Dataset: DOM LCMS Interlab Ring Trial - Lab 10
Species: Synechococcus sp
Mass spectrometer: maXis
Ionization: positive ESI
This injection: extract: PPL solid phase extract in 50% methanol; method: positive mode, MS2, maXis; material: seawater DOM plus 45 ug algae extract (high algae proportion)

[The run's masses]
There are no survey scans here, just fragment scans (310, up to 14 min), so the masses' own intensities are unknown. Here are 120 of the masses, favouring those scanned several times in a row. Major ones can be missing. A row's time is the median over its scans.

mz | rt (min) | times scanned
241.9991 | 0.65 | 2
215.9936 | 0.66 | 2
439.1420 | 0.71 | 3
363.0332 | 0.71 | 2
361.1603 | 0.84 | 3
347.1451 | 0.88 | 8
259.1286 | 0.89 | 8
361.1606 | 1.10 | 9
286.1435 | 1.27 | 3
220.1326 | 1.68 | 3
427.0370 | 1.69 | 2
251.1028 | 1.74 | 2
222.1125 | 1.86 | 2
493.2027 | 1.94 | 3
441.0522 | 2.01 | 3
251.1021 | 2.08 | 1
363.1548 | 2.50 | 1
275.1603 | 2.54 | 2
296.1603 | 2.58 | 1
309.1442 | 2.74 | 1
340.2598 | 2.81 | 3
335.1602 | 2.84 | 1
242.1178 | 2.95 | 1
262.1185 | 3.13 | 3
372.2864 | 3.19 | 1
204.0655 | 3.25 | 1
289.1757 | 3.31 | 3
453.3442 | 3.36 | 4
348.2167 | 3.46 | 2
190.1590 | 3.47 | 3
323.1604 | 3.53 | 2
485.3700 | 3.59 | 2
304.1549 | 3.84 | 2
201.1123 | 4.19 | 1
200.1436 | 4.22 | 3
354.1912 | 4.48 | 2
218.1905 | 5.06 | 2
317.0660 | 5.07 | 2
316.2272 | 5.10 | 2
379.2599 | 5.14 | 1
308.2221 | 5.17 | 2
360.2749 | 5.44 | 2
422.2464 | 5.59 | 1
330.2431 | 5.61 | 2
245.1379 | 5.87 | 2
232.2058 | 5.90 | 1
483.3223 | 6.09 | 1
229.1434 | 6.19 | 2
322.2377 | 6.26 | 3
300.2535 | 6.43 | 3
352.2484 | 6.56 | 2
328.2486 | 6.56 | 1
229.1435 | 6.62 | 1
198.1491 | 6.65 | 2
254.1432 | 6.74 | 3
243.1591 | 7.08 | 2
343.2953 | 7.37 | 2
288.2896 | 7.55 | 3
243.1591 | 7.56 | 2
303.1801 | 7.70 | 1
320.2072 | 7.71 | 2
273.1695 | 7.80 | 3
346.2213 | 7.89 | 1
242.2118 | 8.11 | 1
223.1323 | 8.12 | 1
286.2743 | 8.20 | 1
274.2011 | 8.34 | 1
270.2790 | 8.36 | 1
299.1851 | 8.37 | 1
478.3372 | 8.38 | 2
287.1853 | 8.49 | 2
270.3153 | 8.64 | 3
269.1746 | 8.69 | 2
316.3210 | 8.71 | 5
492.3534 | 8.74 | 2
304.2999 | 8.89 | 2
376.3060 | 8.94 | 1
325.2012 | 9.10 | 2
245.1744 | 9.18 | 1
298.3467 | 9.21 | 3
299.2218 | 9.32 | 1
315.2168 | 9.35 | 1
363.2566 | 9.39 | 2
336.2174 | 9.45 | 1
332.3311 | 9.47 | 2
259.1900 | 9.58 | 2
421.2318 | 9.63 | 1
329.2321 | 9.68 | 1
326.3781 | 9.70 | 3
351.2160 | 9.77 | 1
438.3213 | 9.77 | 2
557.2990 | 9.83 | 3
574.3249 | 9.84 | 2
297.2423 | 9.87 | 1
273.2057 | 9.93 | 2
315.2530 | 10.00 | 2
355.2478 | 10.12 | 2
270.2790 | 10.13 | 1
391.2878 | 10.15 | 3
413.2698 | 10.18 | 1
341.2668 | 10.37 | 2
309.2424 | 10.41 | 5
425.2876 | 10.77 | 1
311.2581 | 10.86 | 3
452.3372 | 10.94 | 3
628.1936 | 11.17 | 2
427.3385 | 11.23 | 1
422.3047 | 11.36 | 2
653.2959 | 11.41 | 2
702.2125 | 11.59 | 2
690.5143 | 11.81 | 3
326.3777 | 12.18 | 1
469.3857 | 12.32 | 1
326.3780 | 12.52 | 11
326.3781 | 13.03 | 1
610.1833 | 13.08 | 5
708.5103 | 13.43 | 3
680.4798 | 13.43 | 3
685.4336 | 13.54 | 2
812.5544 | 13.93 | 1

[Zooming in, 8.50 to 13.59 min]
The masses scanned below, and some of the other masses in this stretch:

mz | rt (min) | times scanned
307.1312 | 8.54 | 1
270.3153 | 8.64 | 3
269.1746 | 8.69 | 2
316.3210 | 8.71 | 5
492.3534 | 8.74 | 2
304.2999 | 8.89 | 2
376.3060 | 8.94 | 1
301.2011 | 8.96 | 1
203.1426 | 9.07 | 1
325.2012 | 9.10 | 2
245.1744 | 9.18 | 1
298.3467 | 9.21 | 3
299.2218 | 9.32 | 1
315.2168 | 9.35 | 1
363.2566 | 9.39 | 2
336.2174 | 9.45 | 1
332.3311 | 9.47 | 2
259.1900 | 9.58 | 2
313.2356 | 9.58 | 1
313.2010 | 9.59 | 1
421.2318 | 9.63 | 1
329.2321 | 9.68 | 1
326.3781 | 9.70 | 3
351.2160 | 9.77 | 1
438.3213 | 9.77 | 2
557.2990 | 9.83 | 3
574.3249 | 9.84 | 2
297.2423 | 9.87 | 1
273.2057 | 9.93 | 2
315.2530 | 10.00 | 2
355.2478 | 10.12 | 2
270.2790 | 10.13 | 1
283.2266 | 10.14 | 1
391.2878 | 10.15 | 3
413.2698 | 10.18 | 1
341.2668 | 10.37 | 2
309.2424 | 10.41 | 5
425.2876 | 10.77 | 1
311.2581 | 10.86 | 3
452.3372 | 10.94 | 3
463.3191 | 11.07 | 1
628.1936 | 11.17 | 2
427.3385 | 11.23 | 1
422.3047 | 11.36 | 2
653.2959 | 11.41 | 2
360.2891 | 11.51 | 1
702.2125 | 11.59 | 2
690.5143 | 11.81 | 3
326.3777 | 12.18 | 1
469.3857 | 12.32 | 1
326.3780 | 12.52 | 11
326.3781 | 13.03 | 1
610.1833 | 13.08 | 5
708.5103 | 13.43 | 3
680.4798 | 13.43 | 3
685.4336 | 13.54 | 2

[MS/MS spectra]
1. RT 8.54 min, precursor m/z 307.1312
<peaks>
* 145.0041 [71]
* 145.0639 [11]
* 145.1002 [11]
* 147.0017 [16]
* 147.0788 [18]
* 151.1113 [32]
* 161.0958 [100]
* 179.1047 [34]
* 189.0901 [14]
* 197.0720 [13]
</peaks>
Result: By mass alone: 151.1113 C10H15O+, 145.1002 C11H13+.

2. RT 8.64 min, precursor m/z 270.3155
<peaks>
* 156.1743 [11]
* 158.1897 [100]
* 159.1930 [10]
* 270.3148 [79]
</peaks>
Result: Ion formula C18H40N+; adduct and structure open. Estimated probability 1.00. Class: Organonitrogen compounds.
Peak assignments: 156.1743: C10H22N+; 158.1897: C10H24N+; 270.3148: C18H40N+ precursor

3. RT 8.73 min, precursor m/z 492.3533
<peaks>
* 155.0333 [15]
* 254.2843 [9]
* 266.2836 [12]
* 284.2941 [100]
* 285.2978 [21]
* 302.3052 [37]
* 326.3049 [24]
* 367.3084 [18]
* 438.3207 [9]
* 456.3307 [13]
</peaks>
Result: Mass differences fit 2 H2O to 456.3307. Ranked ion formulas (unconfirmed): C25H50NO8+, score 0.90. Top candidate: [M+H]+ of C25H49NO8. If C25H50NO8+: assigned product ions: 456.3307 C25H46NO6+, 438.3207 C25H44NO5+, 326.3049 C20H40NO2+, 302.3052 C18H40NO2+, 284.2941 C18H38NO+, 266.2836 C18H36N+, 254.2843 C17H36N+, 155.0333 C7H7O4+.

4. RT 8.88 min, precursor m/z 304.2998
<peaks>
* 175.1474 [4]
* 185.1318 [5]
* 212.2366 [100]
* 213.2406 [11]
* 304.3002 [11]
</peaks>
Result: [M]+ of C21H38N: Benzododecinium, CCCCCCCCCCCC[N+](C)(C)Cc1ccccc1, or an isomer much like it. Estimated probability 0.93. Class: Benzene and substituted derivatives.
Peak assignments: 212.2366: C14H30N+; 304.3002: C21H38N+ precursor

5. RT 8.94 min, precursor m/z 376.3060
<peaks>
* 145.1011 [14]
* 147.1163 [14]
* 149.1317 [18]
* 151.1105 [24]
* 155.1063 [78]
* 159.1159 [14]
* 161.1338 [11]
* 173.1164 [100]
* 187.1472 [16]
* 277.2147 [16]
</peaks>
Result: Ion formula probably C20H42NO5+. Estimated probability 0.83.
Candidates for C20H38O5 [M+NH4]+, with the chance of each: 9,13-dihydroxy-12-ethoxy-10-octadecenoic acid, CCCCCC(O)C(C=CC(O)CCCCCCCC(=O)O)OCC, p=8%; 13-ethoxy-9,12-dihydroxyoctadec-10-enoic acid, CCCCCC(OCC)C(O)C=CC(O)CCCCCCCC(=O)O, p=3%; none of these, p=89%
Peak assignments: 145.1011: C11H13+; 147.1163: C11H15+; 149.1317: C11H17+; 151.1105: C10H15O+; 155.1063: C9H15O2+; 159.1159: C12H15+; 173.1164: C9H17O3+; 187.1472: C14H19+; 277.2147: C18H29O2+

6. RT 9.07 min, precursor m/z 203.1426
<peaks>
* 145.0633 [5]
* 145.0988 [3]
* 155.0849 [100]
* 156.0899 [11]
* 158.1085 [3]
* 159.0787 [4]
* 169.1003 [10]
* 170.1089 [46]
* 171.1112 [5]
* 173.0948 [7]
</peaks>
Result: Ion C14H19O+, likely [M+H]+ of C14H18O; structure open. Estimated probability 0.88.
Peak assignments: 155.0849: C12H11+; 169.1003: C13H13+; 170.1089: C13H14+•; 173.0948: C12H13O+

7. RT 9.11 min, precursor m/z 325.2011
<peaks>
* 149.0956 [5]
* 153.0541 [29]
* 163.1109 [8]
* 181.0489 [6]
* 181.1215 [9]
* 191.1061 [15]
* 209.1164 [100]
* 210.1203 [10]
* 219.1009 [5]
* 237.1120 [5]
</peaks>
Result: Ion C18H29O5+, likely [M+H]+ of C18H28O5; structure open. Estimated probability 0.97.
Peak assignments: 149.0956: C10H13O+; 153.0541: C8H9O3+; 163.1109: C11H15O+; 181.0489: C9H9O4+; 181.1215: C11H17O2+; 191.1061: C12H15O2+; 209.1164: C12H17O3+; 237.1120: C13H17O4+

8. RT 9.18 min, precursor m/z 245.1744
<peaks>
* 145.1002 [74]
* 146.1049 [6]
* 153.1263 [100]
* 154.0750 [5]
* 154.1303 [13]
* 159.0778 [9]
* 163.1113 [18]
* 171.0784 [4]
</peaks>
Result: Ion C13H25O4+, likely [M+H]+ of C13H24O4; structure open. Estimated probability 0.97.
Candidates for C13H24O4 [M+H]+, with the chance of each: Brassylic acid, O=C(O)CCCCCCCCCCCC(=O)O, p=17%; Dimethyl undecanedioate, COC(=O)CCCCCCCCCC(=O)OC, p=6%; none of these, p=77%
Peak assignments: 145.1002: C11H13+; 153.1263: C10H17O+; 163.1113: C11H15O+

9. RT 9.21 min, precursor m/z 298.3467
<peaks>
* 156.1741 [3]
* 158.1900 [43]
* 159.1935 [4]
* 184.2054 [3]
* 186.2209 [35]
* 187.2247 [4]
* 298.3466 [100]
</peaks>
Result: Ion formula C20H44N+; adduct and structure open. Estimated probability 1.00.
Peak assignments: 156.1741: C10H22N+; 158.1900: C10H24N+; 184.2054: C12H26N+; 186.2209: C12H28N+; 298.3466: C20H44N+ precursor

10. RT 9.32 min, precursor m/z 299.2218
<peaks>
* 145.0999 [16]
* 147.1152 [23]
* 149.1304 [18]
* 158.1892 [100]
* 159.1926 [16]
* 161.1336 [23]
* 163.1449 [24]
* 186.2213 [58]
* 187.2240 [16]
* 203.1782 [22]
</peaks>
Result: By mass alone: 158.1892 C10H24N+.

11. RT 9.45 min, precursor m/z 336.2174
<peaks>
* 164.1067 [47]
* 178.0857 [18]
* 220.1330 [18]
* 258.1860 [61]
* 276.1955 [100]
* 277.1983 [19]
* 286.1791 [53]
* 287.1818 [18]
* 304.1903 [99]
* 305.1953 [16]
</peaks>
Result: Ion C19H30NO4+, likely [M+H]+ of C19H29NO4; structure open. Estimated probability 0.95.
Peak assignments: 164.1067: C10H14NO+; 178.0857: C10H12NO2+; 220.1330: C13H18NO2+; 276.1955: C17H26NO2+; 286.1791: C18H24NO2+; 304.1903: C18H26NO3+

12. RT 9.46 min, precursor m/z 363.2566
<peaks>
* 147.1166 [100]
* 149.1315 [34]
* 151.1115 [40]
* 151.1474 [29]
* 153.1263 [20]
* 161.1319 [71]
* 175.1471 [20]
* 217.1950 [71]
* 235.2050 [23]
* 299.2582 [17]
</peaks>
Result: By mass alone: 161.1319 C12H17+, 151.1474 C11H19+, 151.1115 C10H15O+, 149.1315 C11H17+, 147.1166 C11H15+. Ranked ion formulas (unconfirmed): C19H39O4S+, score 0.37.

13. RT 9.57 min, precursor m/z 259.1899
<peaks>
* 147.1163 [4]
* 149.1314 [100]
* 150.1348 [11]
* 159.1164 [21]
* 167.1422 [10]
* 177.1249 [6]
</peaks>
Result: Ion C14H27O4+, likely [M+H]+ of C14H26O4; structure open. Estimated probability 0.98. Class: Fatty Acyls.
Peak assignments: 147.1163: C11H15+; 149.1314: C11H17+; 159.1164: C12H15+; 167.1422: C11H19O+

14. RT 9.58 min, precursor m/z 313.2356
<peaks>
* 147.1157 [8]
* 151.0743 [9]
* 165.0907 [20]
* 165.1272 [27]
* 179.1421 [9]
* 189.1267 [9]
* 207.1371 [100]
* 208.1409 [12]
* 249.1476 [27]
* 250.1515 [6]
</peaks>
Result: By mass alone: 165.1272 C11H17O+.

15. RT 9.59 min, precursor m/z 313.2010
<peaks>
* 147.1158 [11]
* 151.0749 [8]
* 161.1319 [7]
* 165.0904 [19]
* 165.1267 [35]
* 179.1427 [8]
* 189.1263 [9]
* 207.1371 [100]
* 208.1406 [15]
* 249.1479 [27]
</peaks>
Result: Ion C17H29O5+, likely [M+H]+ of C17H28O5; structure open. Estimated probability 0.93. Class: Prenol lipids.
Candidates for C17H28O5 [M+H]+, with the chance of each: Arteether, CCOC1OC2OC3(C)CCC4C(C)CCC(C1C)C24OO3, p=36%; CCOC1CC2C(C)CCC3C(C)COC4OC1(C)OOC432, p=6%; none of these, p=58%
Peak assignments: 147.1158: C11H15+; 151.0749: C9H11O2+; 161.1319: C12H17+; 165.0904: C10H13O2+; 165.1267: C11H17O+; 179.1427: C12H19O+; 207.1371: C13H19O2+; 249.1479: C15H21O3+

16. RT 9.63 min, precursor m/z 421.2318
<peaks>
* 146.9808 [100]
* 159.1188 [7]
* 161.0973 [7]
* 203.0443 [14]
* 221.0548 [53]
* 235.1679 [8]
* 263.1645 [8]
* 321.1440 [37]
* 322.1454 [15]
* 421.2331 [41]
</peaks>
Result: Ion C18H39NaO7P+, likely [M+Na]+ of C18H39O7P; structure open. Estimated probability 0.92. Class: Organic phosphoric acids and derivatives.
Candidates for C18H39O7P [M+Na]+, with the chance of each: Tri(butoxyethyl)phosphate, CCCCOCCOP(=O)(OCCOCCCC)OCCOCCCC, p=16%; none of these, p=84%
Peak assignments: 146.9808: C2H5NaO4P+; 203.0443: C6H13NaO4P+; 221.0548: C6H15NaO5P+; 235.1679: C15H23O2+; 263.1645: C16H23O3+; 321.1440: C12H27NaO6P+; 421.2331: C18H39NaO7P+ precursor

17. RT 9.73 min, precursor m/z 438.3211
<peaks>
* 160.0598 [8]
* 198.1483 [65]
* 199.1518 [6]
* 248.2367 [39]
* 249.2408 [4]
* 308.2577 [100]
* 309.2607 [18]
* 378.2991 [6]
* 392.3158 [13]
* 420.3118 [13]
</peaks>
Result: Ion C25H44NO5+, likely [M+H]+ of C25H43NO5; structure open. Estimated probability 0.88.
Peak assignments: 160.0598: C6H10NO4+; 198.1483: C11H20NO2+; 248.2367: C17H30N+; 308.2577: C19H34NO2+; 378.2991: C23H40NO3+; 392.3158: C24H42NO3+

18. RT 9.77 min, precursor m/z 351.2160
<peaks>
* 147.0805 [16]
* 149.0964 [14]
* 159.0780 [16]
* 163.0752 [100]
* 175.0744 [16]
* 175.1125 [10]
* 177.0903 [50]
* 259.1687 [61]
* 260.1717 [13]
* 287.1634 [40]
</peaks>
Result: Ion formula C20H31O5+; adduct and structure open. Estimated probability 0.99.
Peak assignments: 147.0805: C10H11O+; 149.0964: C10H13O+; 163.0752: C10H11O2+; 175.0744: C11H11O2+; 177.0903: C11H13O2+; 259.1687: C17H23O2+; 287.1634: C18H23O3+

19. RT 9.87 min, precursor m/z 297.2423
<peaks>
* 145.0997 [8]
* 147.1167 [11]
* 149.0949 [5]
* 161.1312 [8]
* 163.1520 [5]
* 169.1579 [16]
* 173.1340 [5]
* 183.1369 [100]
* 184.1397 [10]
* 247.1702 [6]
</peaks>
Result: Ion C18H33O3+, likely [M+H]+ of C18H32O3; structure open. Estimated probability 0.90.
Peak assignments: 147.1167: C11H15+; 149.0949: C10H13O+; 161.1312: C12H17+; 169.1579: C11H21O+; 183.1369: C11H19O2+

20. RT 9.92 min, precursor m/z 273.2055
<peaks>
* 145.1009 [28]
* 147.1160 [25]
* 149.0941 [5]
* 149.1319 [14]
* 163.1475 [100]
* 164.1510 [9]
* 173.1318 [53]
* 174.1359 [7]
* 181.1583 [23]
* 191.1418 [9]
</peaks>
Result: Ion C15H29O4+, likely [M+H]+ of C15H28O4; structure open. Estimated probability 0.99.
Candidates for C15H28O4 [M+H]+, with the chance of each: 13-ethoxy-13-oxotridecanoic acid, CCOC(=O)CCCCCCCCCCCC(=O)O, p=7%; Dimethyl brassylate, COC(=O)CCCCCCCCCCCC(=O)OC, p=5%; none of these, p=88%
Peak assignments: 145.1009: C11H13+; 147.1160: C11H15+; 149.1319: C11H17+; 163.1475: C12H19+; 173.1318: C13H17+; 181.1583: C12H21O+; 191.1418: C13H19O+

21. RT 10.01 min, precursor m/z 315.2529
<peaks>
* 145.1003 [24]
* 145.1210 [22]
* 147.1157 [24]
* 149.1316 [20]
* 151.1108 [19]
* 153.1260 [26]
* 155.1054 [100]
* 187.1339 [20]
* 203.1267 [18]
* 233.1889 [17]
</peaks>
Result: Ion C18H35O4+, likely [M+H]+ of C18H34O4; structure open. Estimated probability 0.92.
Peak assignments: 145.1003: C11H13+; 145.1210: C8H17O2+; 147.1157: C11H15+; 149.1316: C11H17+; 151.1108: C10H15O+; 153.1260: C10H17O+; 155.1054: C9H15O2+; 203.1267: C10H19O4+; 233.1889: C16H25O+

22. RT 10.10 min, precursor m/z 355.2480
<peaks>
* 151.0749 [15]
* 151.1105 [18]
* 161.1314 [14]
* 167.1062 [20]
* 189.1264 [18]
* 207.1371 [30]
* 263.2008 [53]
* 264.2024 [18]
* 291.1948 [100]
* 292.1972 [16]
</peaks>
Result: Ion formula C20H35O5+; adduct and structure open. Estimated probability 0.91.
Peak assignments: 151.0749: C9H11O2+; 151.1105: C10H15O+; 161.1314: C12H17+; 167.1062: C10H15O2+; 189.1264: C13H17O+; 207.1371: C13H19O2+; 263.2008: C17H27O2+; 291.1948: C18H27O3+

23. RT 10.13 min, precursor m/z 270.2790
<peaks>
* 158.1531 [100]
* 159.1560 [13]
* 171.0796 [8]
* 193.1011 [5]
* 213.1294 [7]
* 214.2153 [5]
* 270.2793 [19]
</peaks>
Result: Ion C17H36NO+, likely [M+H]+ of C17H35NO; structure open. Estimated probability 0.95.
Candidates for C17H35NO [M+H]+, with the chance of each: N-octylnonanamide, CCCCCCCCNC(=O)CCCCCCCC, p=14%; N-(2-ethylhexyl)-3,5,5-trimethylhexanamide, CCCCC(CC)CNC(=O)CC(C)CC(C)(C)C, p=9%; 7-methyl-N-octyloctanamide, CCCCCCCCNC(=O)CCCCCC(C)C, p=6%; none of these, p=71%
Peak assignments: 158.1531: C9H20NO+; 214.2153: C13H28NO+; 270.2793: C17H36NO+ precursor

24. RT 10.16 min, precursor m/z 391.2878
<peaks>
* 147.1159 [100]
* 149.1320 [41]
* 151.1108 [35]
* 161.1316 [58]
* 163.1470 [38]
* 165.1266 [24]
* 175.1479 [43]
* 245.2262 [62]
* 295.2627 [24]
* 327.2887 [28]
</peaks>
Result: By mass alone: 163.1470 C12H19+, 161.1316 C12H17+, 149.1320 C11H17+, 147.1159 C11H15+. Ranked ion formulas (unconfirmed): C21H43O4S+, score 0.30.

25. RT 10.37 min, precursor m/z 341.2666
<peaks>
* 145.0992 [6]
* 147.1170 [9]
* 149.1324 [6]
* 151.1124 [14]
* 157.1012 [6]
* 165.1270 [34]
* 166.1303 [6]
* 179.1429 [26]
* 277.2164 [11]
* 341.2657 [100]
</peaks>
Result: By mass alone: 165.1270 C11H17O+, 149.1324 C11H17+.

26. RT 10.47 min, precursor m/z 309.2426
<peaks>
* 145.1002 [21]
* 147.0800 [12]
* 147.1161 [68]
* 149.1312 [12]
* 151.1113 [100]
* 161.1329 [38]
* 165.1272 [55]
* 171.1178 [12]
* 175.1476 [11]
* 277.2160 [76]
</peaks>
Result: Tentatively the lipid FA 18:3;O methyl ester (C19H32O3, [M+H]+). Estimated probability 0.51.
Peak assignments: 145.1002: C11H13+; 147.0800: C10H11O+; 147.1161: C11H15+; 149.1312: C11H17+; 151.1113: C10H15O+; 161.1329: C12H17+; 165.1272: C11H17O+; 175.1476: C13H19+; 277.2160: C18H29O2+

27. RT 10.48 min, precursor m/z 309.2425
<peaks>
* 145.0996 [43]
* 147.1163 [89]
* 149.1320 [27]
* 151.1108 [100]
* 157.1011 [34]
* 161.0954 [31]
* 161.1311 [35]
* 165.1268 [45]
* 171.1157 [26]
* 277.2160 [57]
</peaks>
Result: Tentatively the lipid FA 18:3;O methyl ester (C19H32O3, [M+H]+). Estimated probability 0.50.
Peak assignments: 147.1163: C11H15+; 149.1320: C11H17+; 151.1108: C10H15O+; 157.1011: C12H13+; 161.0954: C11H13O+; 161.1311: C12H17+; 165.1268: C11H17O+; 277.2160: C18H29O2+

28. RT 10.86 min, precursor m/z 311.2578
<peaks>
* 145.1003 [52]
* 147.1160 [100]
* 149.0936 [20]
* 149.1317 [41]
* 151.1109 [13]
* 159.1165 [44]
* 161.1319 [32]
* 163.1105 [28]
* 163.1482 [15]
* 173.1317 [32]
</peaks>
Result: Ion C19H35O3+, likely [M+H]+ of C19H34O3; structure open. Estimated probability 0.83.
Peak assignments: 145.1003: C11H13+; 147.1160: C11H15+; 149.1317: C11H17+; 151.1109: C10H15O+; 159.1165: C12H15+; 161.1319: C12H17+; 163.1105: C11H15O+; 163.1482: C12H19+

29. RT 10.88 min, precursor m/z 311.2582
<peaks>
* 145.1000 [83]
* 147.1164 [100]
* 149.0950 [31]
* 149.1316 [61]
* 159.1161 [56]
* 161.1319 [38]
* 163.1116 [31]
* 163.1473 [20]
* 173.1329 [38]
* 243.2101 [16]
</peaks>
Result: Ion C19H35O3+, likely [M+H]+ of C19H34O3; structure open. Estimated probability 0.83.
Peak assignments: 145.1000: C11H13+; 147.1164: C11H15+; 149.0950: C10H13O+; 149.1316: C11H17+; 159.1161: C12H15+; 161.1319: C12H17+; 163.1116: C11H15O+; 163.1473: C12H19+; 243.2101: C18H27+

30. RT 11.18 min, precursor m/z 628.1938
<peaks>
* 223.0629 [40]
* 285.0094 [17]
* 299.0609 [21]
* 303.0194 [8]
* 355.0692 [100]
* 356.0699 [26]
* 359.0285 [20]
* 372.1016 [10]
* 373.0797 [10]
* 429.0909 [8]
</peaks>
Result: Likely siloxane background ion. Estimated probability 0.95.

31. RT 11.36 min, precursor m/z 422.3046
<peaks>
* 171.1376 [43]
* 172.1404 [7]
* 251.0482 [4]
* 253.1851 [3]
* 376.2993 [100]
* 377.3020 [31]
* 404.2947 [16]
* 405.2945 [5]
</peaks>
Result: Mass differences fit CH2O2 to 376.2993. By mass alone: 171.1376 C10H19O2+.

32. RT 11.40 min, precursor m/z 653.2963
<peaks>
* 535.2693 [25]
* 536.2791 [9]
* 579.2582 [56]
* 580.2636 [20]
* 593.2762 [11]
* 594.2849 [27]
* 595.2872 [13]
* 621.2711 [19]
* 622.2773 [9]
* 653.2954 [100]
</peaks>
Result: Ion C37H41N4O7+, likely [M+H]+ of C37H40N4O7; structure open. Estimated probability 0.75.
Candidates for C37H40N4O7 [M+H]+, with the chance of each: C=Cc1c2[nH]c(c1C)C=C1N=C(C(=C(O)C(=O)OC)C3=NC(=CC4=NC(=C2)C(C)=C4CC)C(C)=C3C(=O)OC)C(CCC(=O)OC)C1C, p=12%; none of these, p=88%
Peak assignments: 536.2791: C35H38NO4+; 579.2582: C34H35N4O5+; 593.2762: C35H37N4O5+; 621.2711: C36H37N4O6+; 653.2954: C37H41N4O7+ precursor

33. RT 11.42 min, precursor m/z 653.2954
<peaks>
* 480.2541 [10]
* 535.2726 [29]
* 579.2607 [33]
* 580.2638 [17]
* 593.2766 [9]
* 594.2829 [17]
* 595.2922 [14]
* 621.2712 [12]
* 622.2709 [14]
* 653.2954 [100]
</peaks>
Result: Ion C37H41N4O7+, likely [M+H]+ of C37H40N4O7; structure open. Estimated probability 0.75.
Candidates for C37H40N4O7 [M+H]+, with the chance of each: C=Cc1c2[nH]c(c1C)C=C1N=C(C(=C(O)C(=O)OC)C3=NC(=CC4=NC(=C2)C(C)=C4CC)C(C)=C3C(=O)OC)C(CCC(=O)OC)C1C, p=12%; none of these, p=88%
Peak assignments: 535.2726: C35H37NO4+•; 579.2607: C34H35N4O5+; 580.2638: C34H36N4O5+•; 593.2766: C35H37N4O5+; 595.2922: C35H39N4O5+; 621.2712: C36H37N4O6+; 653.2954: C37H41N4O7+ precursor

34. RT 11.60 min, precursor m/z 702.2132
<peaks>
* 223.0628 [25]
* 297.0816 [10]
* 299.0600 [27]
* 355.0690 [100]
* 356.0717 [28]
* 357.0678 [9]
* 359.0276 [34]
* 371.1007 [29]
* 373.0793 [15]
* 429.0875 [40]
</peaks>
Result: Likely siloxane background ion. Estimated probability 0.95.

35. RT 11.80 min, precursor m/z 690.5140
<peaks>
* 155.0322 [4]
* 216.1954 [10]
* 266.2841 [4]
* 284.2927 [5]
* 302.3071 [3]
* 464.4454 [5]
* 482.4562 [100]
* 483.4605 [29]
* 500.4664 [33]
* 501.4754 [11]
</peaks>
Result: Likely the lipid HexCer 31:1;O4 (C37H71NO10, [M+H]+). Estimated probability 0.76.
Peak assignments: 216.1954: C12H26NO2+; 266.2841: C18H36N+; 284.2927: C18H38NO+; 464.4454: C30H58NO2+; 482.4562: C30H60NO3+; 500.4664: C30H62NO4+

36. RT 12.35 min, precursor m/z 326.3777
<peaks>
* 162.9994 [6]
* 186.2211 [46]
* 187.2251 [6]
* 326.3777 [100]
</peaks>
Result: Likely Didecyl-dimethylammonium, CCCCCCCCCC[N+](C)(C)CCCCCCCCCC or a close isomer (C22H48N, [M]+). Estimated probability 0.76.
Peak assignments: 186.2211: C12H28N+; 326.3777: C22H48N+ precursor

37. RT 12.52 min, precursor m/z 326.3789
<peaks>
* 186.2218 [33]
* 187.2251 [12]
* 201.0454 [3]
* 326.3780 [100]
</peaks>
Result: Likely Didecyl-dimethylammonium, CCCCCCCCCC[N+](C)(C)CCCCCCCCCC or a close isomer (C22H48N, [M]+). Estimated probability 0.90.
Peak assignments: 186.2218: C12H28N+; 326.3780: C22H48N+ precursor

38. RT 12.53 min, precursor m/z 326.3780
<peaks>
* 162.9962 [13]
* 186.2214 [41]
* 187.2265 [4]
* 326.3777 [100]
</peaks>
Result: Likely Didecyl-dimethylammonium, CCCCCCCCCC[N+](C)(C)CCCCCCCCCC or a close isomer (C22H48N, [M]+). Estimated probability 0.90. Class: Organonitrogen compounds.
Peak assignments: 186.2214: C12H28N+; 326.3777: C22H48N+ precursor

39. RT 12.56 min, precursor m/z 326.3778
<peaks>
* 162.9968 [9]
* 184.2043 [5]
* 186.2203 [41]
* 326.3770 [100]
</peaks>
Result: Likely Didecyl-dimethylammonium, CCCCCCCCCC[N+](C)(C)CCCCCCCCCC or a close isomer (C22H48N, [M]+). Estimated probability 0.76.
Peak assignments: 186.2203: C12H28N+; 326.3770: C22H48N+ precursor

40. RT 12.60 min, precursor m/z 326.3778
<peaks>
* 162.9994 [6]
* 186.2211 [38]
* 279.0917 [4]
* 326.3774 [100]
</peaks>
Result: Likely Didecyl-dimethylammonium, CCCCCCCCCC[N+](C)(C)CCCCCCCCCC or a close isomer (C22H48N, [M]+). Estimated probability 0.85.
Peak assignments: 186.2211: C12H28N+; 326.3774: C22H48N+ precursor

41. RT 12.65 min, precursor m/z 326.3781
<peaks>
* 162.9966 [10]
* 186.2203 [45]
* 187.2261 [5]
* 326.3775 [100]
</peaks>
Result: Likely Didecyl-dimethylammonium, CCCCCCCCCC[N+](C)(C)CCCCCCCCCC or a close isomer (C22H48N, [M]+). Estimated probability 0.76.
Peak assignments: 186.2203: C12H28N+; 326.3775: C22H48N+ precursor

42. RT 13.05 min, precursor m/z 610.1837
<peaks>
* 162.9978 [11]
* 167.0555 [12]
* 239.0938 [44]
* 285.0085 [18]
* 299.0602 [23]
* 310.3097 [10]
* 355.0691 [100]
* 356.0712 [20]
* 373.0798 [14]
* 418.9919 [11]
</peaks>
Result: Likely siloxane background ion. Estimated probability 0.95.

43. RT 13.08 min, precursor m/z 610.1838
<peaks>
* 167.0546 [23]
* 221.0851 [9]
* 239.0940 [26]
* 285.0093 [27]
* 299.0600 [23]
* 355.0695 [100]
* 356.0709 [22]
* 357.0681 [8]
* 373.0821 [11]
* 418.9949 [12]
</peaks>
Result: Likely siloxane background ion. Estimated probability 0.95.

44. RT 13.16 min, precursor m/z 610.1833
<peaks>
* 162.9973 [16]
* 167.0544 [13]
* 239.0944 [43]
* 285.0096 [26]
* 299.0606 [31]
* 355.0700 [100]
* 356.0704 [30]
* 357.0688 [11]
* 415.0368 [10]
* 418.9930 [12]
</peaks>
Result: Likely siloxane background ion. Estimated probability 0.95.

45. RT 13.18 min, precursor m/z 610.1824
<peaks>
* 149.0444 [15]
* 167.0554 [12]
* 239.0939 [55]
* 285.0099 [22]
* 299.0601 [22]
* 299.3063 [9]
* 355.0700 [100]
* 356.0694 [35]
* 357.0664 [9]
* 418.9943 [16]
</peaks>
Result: Likely siloxane background ion. Estimated probability 0.95.

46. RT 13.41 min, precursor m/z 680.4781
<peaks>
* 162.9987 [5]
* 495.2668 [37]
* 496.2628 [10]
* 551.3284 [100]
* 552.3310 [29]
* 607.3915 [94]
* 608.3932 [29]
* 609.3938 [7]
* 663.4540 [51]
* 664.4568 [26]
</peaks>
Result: [M+NH4]+ of C42H63O4P, probably Tris(2,4-di-tert-butylphenyl)phosphate, CC(C)(C)c1ccc(OP(=O)(Oc2ccc(C(C)(C)C)cc2C(C)(C)C)Oc2ccc(C(C)(C)C)cc2C(C)(C)C)c(C(C)(C)C)c1. Estimated probability 0.80.
Candidates for C42H63O4P [M+NH4]+, with the chance of each: Tris(2,4-di-tert-butylphenyl)phosphate, CC(C)(C)c1ccc(OP(=O)(Oc2ccc(C(C)(C)C)cc2C(C)(C)C)Oc2ccc(C(C)(C)C)cc2C(C)(C)C)c(C(C)(C)C)c1, p=80%; none of these, p=20%
Peak assignments: 551.3284: C34H48O4P+; 607.3915: C38H56O4P+; 663.4540: C42H64O4P+; 664.4568: C42H65O4P+•

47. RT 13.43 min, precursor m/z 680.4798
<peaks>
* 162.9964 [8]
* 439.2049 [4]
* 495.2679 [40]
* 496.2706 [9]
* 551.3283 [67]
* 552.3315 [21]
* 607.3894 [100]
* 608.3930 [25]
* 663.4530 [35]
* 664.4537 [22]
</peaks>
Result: [M+NH4]+ of C42H63O4P, probably Tris(2,4-di-tert-butylphenyl)phosphate, CC(C)(C)c1ccc(OP(=O)(Oc2ccc(C(C)(C)C)cc2C(C)(C)C)Oc2ccc(C(C)(C)C)cc2C(C)(C)C)c(C(C)(C)C)c1. Estimated probability 0.80.
Candidates for C42H63O4P [M+NH4]+, with the chance of each: Tris(2,4-di-tert-butylphenyl)phosphate, CC(C)(C)c1ccc(OP(=O)(Oc2ccc(C(C)(C)C)cc2C(C)(C)C)Oc2ccc(C(C)(C)C)cc2C(C)(C)C)c(C(C)(C)C)c1, p=80%; none of these, p=20%
Peak assignments: 551.3283: C34H48O4P+; 607.3894: C38H56O4P+; 663.4530: C42H64O4P+

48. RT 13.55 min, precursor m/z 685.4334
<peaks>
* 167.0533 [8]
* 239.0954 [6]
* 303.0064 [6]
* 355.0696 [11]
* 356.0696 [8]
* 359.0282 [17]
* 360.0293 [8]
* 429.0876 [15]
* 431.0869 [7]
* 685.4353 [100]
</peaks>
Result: Likely siloxane background ion. Estimated probability 0.95.

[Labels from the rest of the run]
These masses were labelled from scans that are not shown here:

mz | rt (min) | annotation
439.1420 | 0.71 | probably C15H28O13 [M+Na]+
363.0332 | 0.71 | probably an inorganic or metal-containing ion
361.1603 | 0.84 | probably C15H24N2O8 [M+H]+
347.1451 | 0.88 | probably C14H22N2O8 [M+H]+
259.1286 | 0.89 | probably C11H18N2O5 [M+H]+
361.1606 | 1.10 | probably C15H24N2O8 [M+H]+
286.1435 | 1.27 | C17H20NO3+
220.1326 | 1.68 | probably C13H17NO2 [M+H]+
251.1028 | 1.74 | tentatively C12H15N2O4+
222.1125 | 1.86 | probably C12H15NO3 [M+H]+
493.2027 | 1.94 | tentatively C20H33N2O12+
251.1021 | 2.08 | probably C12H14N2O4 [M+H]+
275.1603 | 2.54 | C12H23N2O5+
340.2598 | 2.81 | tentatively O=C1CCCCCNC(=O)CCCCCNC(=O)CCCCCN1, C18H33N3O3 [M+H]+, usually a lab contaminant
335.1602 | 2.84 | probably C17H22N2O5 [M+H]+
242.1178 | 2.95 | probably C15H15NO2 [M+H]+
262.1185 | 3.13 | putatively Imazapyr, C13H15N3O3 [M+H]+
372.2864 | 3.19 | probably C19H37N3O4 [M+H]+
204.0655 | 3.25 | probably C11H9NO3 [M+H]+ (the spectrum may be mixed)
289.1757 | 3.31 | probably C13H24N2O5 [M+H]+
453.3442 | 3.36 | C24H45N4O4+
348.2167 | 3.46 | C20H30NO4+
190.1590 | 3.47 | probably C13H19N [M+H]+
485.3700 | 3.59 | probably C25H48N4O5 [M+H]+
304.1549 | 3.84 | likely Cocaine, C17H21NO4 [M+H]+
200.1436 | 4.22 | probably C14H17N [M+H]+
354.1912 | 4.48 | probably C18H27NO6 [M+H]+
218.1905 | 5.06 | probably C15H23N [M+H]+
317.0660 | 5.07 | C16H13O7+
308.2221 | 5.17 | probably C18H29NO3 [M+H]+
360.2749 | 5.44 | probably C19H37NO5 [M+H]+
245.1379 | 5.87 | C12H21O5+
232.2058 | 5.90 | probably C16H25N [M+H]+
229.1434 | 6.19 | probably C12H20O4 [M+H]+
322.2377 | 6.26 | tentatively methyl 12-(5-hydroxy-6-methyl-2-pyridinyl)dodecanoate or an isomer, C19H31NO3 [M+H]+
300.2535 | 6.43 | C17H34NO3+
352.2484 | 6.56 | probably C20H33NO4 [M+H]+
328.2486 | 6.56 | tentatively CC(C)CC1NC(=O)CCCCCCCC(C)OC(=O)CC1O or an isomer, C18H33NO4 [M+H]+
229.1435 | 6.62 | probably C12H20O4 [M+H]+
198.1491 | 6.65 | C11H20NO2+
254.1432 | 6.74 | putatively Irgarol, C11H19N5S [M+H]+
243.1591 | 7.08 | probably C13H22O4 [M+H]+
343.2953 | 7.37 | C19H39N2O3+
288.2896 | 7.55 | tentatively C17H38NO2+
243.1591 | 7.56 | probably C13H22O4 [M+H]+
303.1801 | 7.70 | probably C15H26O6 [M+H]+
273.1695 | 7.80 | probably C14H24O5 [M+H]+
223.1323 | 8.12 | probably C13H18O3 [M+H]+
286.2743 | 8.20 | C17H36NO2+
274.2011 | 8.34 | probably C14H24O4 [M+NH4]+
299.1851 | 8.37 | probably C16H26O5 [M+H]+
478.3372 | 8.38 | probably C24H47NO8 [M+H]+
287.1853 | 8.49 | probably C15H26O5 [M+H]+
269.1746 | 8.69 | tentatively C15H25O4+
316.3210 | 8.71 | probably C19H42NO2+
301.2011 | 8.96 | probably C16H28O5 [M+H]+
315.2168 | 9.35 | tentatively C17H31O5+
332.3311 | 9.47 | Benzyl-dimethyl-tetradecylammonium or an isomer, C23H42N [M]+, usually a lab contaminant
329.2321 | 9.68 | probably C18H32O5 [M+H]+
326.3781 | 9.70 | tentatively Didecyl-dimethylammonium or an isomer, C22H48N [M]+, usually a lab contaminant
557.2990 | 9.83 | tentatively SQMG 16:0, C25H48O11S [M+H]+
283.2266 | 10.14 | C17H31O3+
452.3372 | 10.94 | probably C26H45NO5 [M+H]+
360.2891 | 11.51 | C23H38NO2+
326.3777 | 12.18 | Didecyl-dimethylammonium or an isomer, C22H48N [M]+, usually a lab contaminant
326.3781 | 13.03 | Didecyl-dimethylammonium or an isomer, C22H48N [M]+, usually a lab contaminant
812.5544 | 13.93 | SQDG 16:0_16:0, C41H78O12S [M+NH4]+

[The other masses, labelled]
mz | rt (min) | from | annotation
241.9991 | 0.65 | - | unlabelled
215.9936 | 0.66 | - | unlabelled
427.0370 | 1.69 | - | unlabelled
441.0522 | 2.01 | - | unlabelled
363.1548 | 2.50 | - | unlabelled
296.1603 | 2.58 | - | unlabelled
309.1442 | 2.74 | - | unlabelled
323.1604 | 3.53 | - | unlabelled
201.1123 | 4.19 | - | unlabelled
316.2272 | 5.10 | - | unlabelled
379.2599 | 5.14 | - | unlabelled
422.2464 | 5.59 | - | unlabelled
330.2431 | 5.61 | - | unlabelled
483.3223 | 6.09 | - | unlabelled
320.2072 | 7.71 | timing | probably [M+NH4]+ of the molecule that gives 303.1801 (C15H26O6)
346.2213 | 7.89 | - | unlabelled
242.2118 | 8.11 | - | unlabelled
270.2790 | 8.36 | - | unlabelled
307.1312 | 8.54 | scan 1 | unlabelled
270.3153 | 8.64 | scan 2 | C18H40N+
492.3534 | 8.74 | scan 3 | unlabelled
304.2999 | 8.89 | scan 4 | Benzododecinium or an isomer, C21H38N [M]+, usually a lab contaminant
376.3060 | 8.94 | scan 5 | tentatively C20H42NO5+
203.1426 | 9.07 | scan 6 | probably C14H18O [M+H]+
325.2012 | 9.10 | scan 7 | probably C18H28O5 [M+H]+
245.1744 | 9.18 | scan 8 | probably C13H24O4 [M+H]+
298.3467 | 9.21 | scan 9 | C20H44N+
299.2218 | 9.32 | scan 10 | unlabelled
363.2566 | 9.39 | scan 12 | unlabelled
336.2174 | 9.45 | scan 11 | probably C19H29NO4 [M+H]+
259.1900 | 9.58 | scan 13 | probably C14H26O4 [M+H]+
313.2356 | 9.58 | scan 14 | unlabelled
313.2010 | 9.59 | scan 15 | probably C17H28O5 [M+H]+
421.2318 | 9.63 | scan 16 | probably C18H39O7P [M+Na]+
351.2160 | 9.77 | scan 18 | C20H31O5+
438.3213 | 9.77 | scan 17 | probably C25H43NO5 [M+H]+
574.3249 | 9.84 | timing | probably [M+NH4]+ of the molecule that gives 557.2990 (tentatively SQMG 16:0)
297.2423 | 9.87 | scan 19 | probably C18H32O3 [M+H]+
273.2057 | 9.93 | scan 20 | probably C15H28O4 [M+H]+
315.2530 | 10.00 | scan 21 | probably C18H34O4 [M+H]+
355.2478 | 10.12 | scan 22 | C20H35O5+
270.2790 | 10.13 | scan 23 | probably C17H35NO [M+H]+
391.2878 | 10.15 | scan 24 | unlabelled
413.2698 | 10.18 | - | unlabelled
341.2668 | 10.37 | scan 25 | unlabelled
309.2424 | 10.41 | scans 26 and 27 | tentatively FA 18:3;O methyl ester, C19H32O3 [M+H]+
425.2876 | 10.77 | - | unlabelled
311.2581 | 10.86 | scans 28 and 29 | probably C19H34O3 [M+H]+
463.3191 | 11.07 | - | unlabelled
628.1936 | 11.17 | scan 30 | probably a siloxane background ion
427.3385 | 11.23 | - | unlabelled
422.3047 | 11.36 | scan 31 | unlabelled
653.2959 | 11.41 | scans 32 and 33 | probably C37H40N4O7 [M+H]+
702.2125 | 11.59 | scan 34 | probably a siloxane background ion
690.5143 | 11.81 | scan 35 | likely HexCer 31:1;O4, C37H71NO10 [M+H]+
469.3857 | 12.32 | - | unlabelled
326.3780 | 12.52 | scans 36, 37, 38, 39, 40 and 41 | likely Didecyl-dimethylammonium or an isomer, C22H48N [M]+, usually a lab contaminant
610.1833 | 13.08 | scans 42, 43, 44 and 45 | probably a siloxane background ion
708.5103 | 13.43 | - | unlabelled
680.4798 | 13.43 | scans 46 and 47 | likely Tris(2,4-di-tert-butylphenyl)phosphate, C42H63O4P [M+NH4]+, usually a lab contaminant
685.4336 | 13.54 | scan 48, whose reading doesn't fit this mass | unlabelled

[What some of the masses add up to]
- At 7.70 min, 2 masses probably come from one molecule, C15H26O6: 303.1801 [M+H]+ and 320.2072 [M+NH4]+.
- At 9.83 min, 2 masses probably come from one molecule, tentatively SQMG 16:0 (C25H48O11S): 557.2990 [M+H]+ and 574.3249 [M+NH4]+.